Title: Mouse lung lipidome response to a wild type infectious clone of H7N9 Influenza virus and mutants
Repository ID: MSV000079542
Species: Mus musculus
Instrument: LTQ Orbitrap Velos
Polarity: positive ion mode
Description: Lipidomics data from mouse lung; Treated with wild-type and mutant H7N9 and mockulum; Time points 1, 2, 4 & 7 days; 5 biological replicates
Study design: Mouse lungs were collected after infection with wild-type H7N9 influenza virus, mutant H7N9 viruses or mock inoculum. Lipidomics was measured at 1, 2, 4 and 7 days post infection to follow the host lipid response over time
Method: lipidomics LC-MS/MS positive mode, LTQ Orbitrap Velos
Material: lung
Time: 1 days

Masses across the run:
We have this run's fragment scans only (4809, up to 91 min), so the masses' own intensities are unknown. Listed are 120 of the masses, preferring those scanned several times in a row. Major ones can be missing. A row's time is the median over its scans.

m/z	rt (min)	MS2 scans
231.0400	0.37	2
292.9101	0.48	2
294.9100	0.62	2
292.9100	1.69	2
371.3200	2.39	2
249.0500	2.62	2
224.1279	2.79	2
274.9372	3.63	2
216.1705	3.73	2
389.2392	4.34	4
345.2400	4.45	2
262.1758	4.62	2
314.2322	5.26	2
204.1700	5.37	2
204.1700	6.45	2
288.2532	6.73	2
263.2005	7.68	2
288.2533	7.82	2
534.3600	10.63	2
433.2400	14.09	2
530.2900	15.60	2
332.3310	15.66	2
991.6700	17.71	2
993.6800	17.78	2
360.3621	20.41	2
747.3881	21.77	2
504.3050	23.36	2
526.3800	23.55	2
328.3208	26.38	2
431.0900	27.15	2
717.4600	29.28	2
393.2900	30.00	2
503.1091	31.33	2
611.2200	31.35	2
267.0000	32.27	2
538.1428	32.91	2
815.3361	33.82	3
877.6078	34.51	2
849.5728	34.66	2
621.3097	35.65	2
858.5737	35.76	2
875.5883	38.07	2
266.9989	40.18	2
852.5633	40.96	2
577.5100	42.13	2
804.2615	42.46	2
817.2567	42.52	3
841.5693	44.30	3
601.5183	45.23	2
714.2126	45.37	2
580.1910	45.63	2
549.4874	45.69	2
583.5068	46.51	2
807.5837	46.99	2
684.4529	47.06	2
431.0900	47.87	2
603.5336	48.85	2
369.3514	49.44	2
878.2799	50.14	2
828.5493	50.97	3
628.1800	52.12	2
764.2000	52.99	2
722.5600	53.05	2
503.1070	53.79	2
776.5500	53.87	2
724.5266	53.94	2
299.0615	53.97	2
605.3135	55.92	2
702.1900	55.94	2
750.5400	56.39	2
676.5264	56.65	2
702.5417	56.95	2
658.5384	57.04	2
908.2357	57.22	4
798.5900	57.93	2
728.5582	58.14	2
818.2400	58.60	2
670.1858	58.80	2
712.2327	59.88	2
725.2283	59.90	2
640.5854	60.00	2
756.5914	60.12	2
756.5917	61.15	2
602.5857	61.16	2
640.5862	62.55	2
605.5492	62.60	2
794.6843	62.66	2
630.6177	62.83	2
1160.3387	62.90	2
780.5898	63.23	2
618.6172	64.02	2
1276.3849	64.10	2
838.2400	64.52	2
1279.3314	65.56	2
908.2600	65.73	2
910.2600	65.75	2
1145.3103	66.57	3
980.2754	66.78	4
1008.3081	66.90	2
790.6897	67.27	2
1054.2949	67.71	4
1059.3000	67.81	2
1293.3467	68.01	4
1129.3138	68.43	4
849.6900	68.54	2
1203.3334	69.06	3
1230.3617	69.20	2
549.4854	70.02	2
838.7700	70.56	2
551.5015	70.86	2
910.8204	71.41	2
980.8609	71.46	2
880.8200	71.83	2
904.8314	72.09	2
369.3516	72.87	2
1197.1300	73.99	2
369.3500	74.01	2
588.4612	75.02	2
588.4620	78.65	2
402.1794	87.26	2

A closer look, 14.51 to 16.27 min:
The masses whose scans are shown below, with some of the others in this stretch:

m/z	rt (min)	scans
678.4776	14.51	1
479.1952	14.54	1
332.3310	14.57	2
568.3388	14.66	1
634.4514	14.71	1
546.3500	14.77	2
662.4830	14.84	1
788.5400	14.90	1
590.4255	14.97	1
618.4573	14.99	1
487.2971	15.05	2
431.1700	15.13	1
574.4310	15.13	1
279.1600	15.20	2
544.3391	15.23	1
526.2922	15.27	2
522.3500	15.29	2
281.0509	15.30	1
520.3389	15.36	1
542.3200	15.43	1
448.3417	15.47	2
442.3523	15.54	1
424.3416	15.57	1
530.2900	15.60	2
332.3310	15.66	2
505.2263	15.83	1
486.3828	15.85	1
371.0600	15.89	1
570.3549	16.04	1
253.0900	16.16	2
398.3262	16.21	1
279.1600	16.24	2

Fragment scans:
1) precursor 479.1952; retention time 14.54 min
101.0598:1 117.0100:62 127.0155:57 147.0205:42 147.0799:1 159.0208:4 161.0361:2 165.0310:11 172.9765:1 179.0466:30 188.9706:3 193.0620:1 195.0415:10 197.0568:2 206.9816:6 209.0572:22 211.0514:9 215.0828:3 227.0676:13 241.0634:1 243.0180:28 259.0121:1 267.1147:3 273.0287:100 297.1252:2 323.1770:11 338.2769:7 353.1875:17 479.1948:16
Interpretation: Ion C21H37O8P2+, likely [M+H]+ of C21H36O8P2; structure open. Estimated probability 0.81.
Ranked candidates for C21H36O8P2 [M+H]+: COP(=O)(OC)OCC1(CO)COP(Oc2ccc(C(C)(C)C)cc2C(C)(C)C)OC1 (in silico) 13% | other 87%
Assigned peaks: 479.1948: precursor | 353.1875: C19H30O4P+ | 323.1770: C18H28O3P+ | 273.0287: C7H15O7P2+ | 243.0180: C6H13O6P2+ | 211.0514: C10H12O3P+ | 209.0572: C7H14O5P+ | 206.9816: C2H9O7P2+ | 195.0415: C6H12O5P+ | 179.0466: C6H12O4P+ | 165.0310: C5H10O4P+ | 147.0205: C5H8O3P+ | 127.0155: C2H8O4P+

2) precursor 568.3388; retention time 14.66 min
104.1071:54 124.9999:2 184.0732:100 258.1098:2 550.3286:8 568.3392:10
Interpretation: Lipid: LPC 22:6 (C30H50NO7P, [M+H]+).
Assigned peaks: 568.3392: precursor | 550.3286: C30H49NO6P+ (H2O lost) | 184.0732: C5H15NO4P+ | 104.1071: C5H14NO+

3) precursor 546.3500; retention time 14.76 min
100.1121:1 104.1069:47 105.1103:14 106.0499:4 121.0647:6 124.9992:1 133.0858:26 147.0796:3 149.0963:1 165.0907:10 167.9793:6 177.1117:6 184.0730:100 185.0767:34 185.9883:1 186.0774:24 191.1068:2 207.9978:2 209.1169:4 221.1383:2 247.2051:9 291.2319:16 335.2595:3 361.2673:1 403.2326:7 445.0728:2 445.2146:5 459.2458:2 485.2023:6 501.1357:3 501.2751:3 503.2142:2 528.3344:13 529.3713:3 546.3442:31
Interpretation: Low-mass fragments fit 121.0647 C8H9O+, 104.1069 C5H14NO+.

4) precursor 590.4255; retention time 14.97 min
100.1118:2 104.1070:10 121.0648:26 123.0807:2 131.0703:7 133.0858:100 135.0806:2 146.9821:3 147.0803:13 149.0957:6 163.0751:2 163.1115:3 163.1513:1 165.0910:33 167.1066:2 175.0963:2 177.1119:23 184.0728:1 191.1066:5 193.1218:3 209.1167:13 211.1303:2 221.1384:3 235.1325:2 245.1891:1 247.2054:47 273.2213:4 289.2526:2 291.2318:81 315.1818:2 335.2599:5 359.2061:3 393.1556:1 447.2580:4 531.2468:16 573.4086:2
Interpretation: [M+NH4]+ of C31H56O9; a weak lead is CCCCCCCCCc1ccc(OCCOCCOCCOCCOCCOCCOCCOCCO)cc1 or something close to it. Estimated probability 0.52. Likely class: Phenol ethers.
Ranked candidates for C31H56O9 [M+NH4]+: CCCCCCCCCc1ccc(OCCOCCOCCOCCOCCOCCOCCOCCO)cc1 24% | CCCCCCC(C)(C)c1ccc(OCCOCCOCCOCCOCCOCCOCCOCCO)cc1 8% | CCCCC(CCCC)c1ccc(OCCOCCOCCOCCOCCOCCOCCOCCO)cc1 4% | CCC(C)CCC(CC)c1ccc(OCCOCCOCCOCCOCCOCCOCCOCCO)cc1 4% | other 60%
Assigned peaks: 447.2580: C22H39O9+ | 291.2318: C19H31O2+ | 273.2213: C19H29O+ | 247.2054: C17H27O+ | 209.1167: C12H17O3+ | 191.1066: C12H15O2+ | 165.0910: C10H13O2+ | 149.0957: C10H13O+ | 147.0803: C10H11O+ | 131.0703: C6H11O3+ | 121.0648: C8H9O+

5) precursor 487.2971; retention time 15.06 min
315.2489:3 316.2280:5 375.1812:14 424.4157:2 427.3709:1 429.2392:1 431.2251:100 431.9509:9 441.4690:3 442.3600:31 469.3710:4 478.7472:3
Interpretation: Ion formula C29H44O4P+; adduct and structure open. A better scan would help confirm this. Much of the strong signal is not assigned to this ion.

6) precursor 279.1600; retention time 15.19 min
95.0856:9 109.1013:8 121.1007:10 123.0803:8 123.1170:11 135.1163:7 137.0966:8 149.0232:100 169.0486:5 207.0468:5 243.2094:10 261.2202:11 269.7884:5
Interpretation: Ion C16H23O4+, likely [M+H]+ of C16H22O4; structure open. Estimated probability 0.94. Likely class: Benzene and substituted derivatives.
Assigned peaks: 169.0486: C8H9O4+ | 149.0232: C8H5O3+ | 137.0966: C9H13O+ | 135.1163: C10H15+ | 123.1170: C9H15+ | 123.0803: C8H11O+ | 121.1007: C9H13+ | 109.1013: C8H13+ | 95.0856: C7H11+

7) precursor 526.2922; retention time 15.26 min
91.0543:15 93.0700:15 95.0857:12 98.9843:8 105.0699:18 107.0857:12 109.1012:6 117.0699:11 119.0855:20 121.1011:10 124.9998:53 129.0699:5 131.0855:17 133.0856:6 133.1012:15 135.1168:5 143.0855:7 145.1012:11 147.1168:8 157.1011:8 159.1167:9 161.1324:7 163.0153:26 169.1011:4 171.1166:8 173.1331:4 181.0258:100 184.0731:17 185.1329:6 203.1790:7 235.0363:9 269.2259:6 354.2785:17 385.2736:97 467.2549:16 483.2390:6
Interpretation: Ion formula C27H45NO7P+; adduct and structure open. Estimated probability 1.00. Likely class: Glycerophospholipids.
Assigned peaks: 467.2549: C25H40O6P+ (C2H5NO lost) | 385.2736: C25H37O3+ | 269.2259: C20H29+ | 235.0363: C8H12O6P+ | 203.1790: C15H23+ | 185.1329: C14H17+ | 184.0731: C5H15NO4P+ | 181.0258: C5H10O5P+ | 173.1331: C13H17+ | 171.1166: C13H15+ | 169.1011: C13H13+ | 163.0153: C5H8O4P+ | 161.1324: C12H17+ | 159.1167: C12H15+ | 157.1011: C12H13+ | 147.1168: C11H15+ | 145.1012: C11H13+ | 143.0855: C11H11+ | 135.1168: C10H15+ | 133.1012: C10H13+ | 131.0855: C10H11+ | 129.0699: C10H9+ | 124.9998: C2H6O4P+ | 121.1011: C9H13+ | 119.0855: C9H11+ | 117.0699: C9H9+ | 109.1012: C8H13+ | 107.0857: C8H11+ | 105.0699: C8H9+ | 98.9843: H4O4P+ | 95.0857: C7H11+ | 93.0700: C7H9+ | 91.0543: C7H7+

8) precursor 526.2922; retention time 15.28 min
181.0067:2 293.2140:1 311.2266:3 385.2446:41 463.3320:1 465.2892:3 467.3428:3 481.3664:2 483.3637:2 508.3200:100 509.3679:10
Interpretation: Ion formula C27H45NO7P+; adduct and structure open. A better scan would help confirm this. Much of the strong signal is not assigned to this ion.

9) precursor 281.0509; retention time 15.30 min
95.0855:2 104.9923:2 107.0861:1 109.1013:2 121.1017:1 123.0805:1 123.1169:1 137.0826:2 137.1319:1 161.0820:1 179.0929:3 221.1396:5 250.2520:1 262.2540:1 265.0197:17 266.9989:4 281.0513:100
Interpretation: No confident match or formula.

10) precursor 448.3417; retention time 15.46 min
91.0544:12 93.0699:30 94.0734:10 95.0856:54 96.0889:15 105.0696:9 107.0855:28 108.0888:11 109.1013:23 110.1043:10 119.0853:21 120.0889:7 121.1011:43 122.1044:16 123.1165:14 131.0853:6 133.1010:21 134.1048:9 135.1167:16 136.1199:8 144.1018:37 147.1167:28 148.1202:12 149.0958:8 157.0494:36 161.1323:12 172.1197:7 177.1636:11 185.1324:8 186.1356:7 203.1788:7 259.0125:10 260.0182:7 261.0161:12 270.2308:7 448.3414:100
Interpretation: Ion formula C27H46NO4+; adduct and structure open. Estimated probability 0.91.
Assigned peaks: 448.3414: precursor | 203.1788: C15H23+ | 185.1324: C14H17+ | 177.1636: C13H21+ | 161.1323: C12H17+ | 157.0494: C7H9O4+ | 149.0958: C10H13O+ | 147.1167: C11H15+ | 144.1018: C7H14NO2+ | 135.1167: C10H15+ | 133.1010: C10H13+ | 131.0853: C10H11+ | 123.1165: C9H15+ | 121.1011: C9H13+ | 119.0853: C9H11+ | 109.1013: C8H13+ | 107.0855: C8H11+ | 105.0696: C8H9+ | 95.0856: C7H11+ | 93.0699: C7H9+ | 91.0544: C7H7+

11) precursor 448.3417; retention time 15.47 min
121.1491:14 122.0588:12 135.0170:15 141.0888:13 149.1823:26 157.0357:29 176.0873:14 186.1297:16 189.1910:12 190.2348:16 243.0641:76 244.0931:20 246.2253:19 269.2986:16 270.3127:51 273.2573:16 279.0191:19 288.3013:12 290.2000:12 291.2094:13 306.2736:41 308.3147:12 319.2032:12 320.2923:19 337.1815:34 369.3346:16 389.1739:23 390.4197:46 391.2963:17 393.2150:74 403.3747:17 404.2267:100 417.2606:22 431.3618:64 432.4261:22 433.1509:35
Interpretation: Tentative composition C27H46NO4+. Much of the strong signal is not assigned to this ion.

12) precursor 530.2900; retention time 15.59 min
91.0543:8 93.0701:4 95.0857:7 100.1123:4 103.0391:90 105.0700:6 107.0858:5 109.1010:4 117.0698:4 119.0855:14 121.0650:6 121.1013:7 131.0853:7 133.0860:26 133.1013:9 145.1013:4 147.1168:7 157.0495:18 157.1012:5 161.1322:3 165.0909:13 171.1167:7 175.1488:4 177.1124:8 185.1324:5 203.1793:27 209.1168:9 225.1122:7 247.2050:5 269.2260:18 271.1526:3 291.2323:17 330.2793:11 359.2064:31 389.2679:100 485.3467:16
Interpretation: Ion C26H45NO8P+, likely [M+H]+ of C26H44NO8P; structure open. Estimated probability 0.95. Likely class: Glycerophospholipids.
Ranked candidates for C26H44NO8P [M+H]+: CCCCCC=CCC=CCC=CCC=CCCCC(=O)OCC(COP(=O)(O)OCCN)OC=O (in silico) 7% | CCCCCC=CCC=CCC=CCC=CCCCC(=O)OC(COC=O)COP(=O)(O)OCCN (in silico) 6% | other 87%
Assigned peaks: 389.2679: C24H37O4+ | 330.2793: C22H36NO+ | 291.2323: C19H31O2+ | 269.2260: C20H29+ | 247.2050: C17H27O+ | 225.1122: C12H17O4+ | 209.1168: C12H17O3+ | 203.1793: C15H23+ | 185.1324: C14H17+ | 177.1124: C8H17O4+ | 175.1488: C13H19+ | 171.1167: C13H15+ | 165.0909: C10H13O2+ | 157.1012: C12H13+ | 157.0495: C7H9O4+ | 147.1168: C11H15+ | 145.1013: C11H13+ | 133.1013: C10H13+ | 133.0860: C6H13O3+ | 131.0853: C10H11+ | 121.1013: C9H13+ | 121.0650: C8H9O+ | 119.0855: C9H11+ | 109.1010: C8H13+ | 107.0858: C8H11+ | 105.0700: C8H9+ | 103.0391: C4H7O3+ | 95.0857: C7H11+ | 93.0701: C7H9+ | 91.0543: C7H7+

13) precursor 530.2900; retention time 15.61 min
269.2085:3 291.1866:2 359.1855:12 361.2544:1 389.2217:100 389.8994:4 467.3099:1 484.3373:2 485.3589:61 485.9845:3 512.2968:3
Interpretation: Ion C26H45NO8P+, likely [M+H]+ of C26H44NO8P; structure open. Estimated probability 0.91. Likely class: Glycerophospholipids. A better scan would help confirm this.
Ranked candidates for C26H44NO8P [M+H]+: CCCCCC=CCC=CCC=CCC=CCCCC(=O)OCC(COP(=O)(O)OCCN)OC=O (in silico) 6% | CCCCCC=CCC=CCC=CCC=CCCCC(=O)OC(COC=O)COP(=O)(O)OCCN (in silico) 5% | other 89%
Assigned peaks: 389.2217: C22H31NO5+• | 359.1855: C17H30NO5P+•

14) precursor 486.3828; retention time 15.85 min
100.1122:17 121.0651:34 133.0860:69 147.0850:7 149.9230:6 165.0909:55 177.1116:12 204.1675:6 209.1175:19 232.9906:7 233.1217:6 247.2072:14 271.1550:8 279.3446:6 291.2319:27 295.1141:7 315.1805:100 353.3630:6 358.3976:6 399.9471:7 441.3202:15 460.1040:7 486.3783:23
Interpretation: Low-mass fragments fit 133.0860 C6H13O3+, 121.0651 C8H9O+, 100.1122 C6H14N+.

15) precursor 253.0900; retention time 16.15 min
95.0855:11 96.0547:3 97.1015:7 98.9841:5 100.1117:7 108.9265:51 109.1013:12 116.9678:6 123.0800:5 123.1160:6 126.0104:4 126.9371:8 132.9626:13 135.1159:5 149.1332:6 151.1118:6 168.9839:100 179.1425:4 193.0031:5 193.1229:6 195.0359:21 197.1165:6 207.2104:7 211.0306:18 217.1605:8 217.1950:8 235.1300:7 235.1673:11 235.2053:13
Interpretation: Low-mass fragments fit 151.1118 C10H15O+, 149.1332 C11H17+, 123.1160 C9H15+, 109.1013 C8H13+, 97.1015 C7H13+, 95.0855 C7H11+.

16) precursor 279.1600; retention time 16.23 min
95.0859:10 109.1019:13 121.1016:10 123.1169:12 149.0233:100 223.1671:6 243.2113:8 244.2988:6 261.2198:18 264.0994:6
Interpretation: Ion C16H23O4+, likely [M+H]+ of C16H22O4; structure open. Estimated probability 0.95. Likely class: Benzene and substituted derivatives.
Assigned peaks: 149.0233: C8H5O3+ | 123.1169: C9H15+ | 121.1016: C9H13+ | 109.1019: C8H13+ | 95.0859: C7H11+

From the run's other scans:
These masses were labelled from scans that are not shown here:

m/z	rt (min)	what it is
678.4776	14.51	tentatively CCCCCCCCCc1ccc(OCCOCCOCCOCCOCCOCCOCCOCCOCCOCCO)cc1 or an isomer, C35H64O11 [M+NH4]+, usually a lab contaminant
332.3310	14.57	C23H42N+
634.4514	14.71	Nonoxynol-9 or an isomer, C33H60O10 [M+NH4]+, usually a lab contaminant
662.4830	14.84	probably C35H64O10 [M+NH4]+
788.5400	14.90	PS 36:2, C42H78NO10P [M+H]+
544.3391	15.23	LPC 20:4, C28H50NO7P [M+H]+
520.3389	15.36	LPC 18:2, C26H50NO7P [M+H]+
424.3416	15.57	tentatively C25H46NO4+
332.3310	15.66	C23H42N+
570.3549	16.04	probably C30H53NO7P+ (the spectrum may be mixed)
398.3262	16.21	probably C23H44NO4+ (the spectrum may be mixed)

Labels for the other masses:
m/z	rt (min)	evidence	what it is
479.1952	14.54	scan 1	probably C21H36O8P2 [M+H]+
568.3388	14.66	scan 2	LPC 22:6, C30H50NO7P [M+H]+
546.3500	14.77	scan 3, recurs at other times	unassigned (perhaps background, or a peak's tail)
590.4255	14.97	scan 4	tentatively CCCCCCCCCc1ccc(OCCOCCOCCOCCOCCOCCOCCOCCO)cc1 or an isomer, C31H56O9 [M+NH4]+, usually a lab contaminant
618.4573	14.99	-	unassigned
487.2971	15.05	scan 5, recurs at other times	probably C29H44O4P+ (the spectrum may be mixed) (perhaps background, or a peak's tail)
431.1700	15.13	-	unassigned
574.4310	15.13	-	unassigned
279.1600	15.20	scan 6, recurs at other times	probably C16H22O4 [M+H]+ (perhaps background, or a peak's tail)
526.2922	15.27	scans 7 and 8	C27H45NO7P+
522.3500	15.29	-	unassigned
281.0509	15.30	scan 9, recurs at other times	unassigned (perhaps background, or a peak's tail)
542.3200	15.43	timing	probably [M+Na]+ of the molecule that gives 520.3389 (LPC 18:2)
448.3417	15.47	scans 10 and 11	C27H46NO4+
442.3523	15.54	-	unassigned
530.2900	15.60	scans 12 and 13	probably C26H44NO8P [M+H]+
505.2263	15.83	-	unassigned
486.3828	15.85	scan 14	unassigned
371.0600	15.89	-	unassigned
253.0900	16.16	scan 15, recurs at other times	unassigned (perhaps background, or a peak's tail)
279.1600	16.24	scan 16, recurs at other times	probably C16H22O4 [M+H]+ (perhaps background, or a peak's tail)

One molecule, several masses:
- At 15.36 min, 2 masses probably come from one molecule, LPC 18:2 (C26H50NO7P): 520.3389 [M+H]+ and 542.3200 [M+Na]+.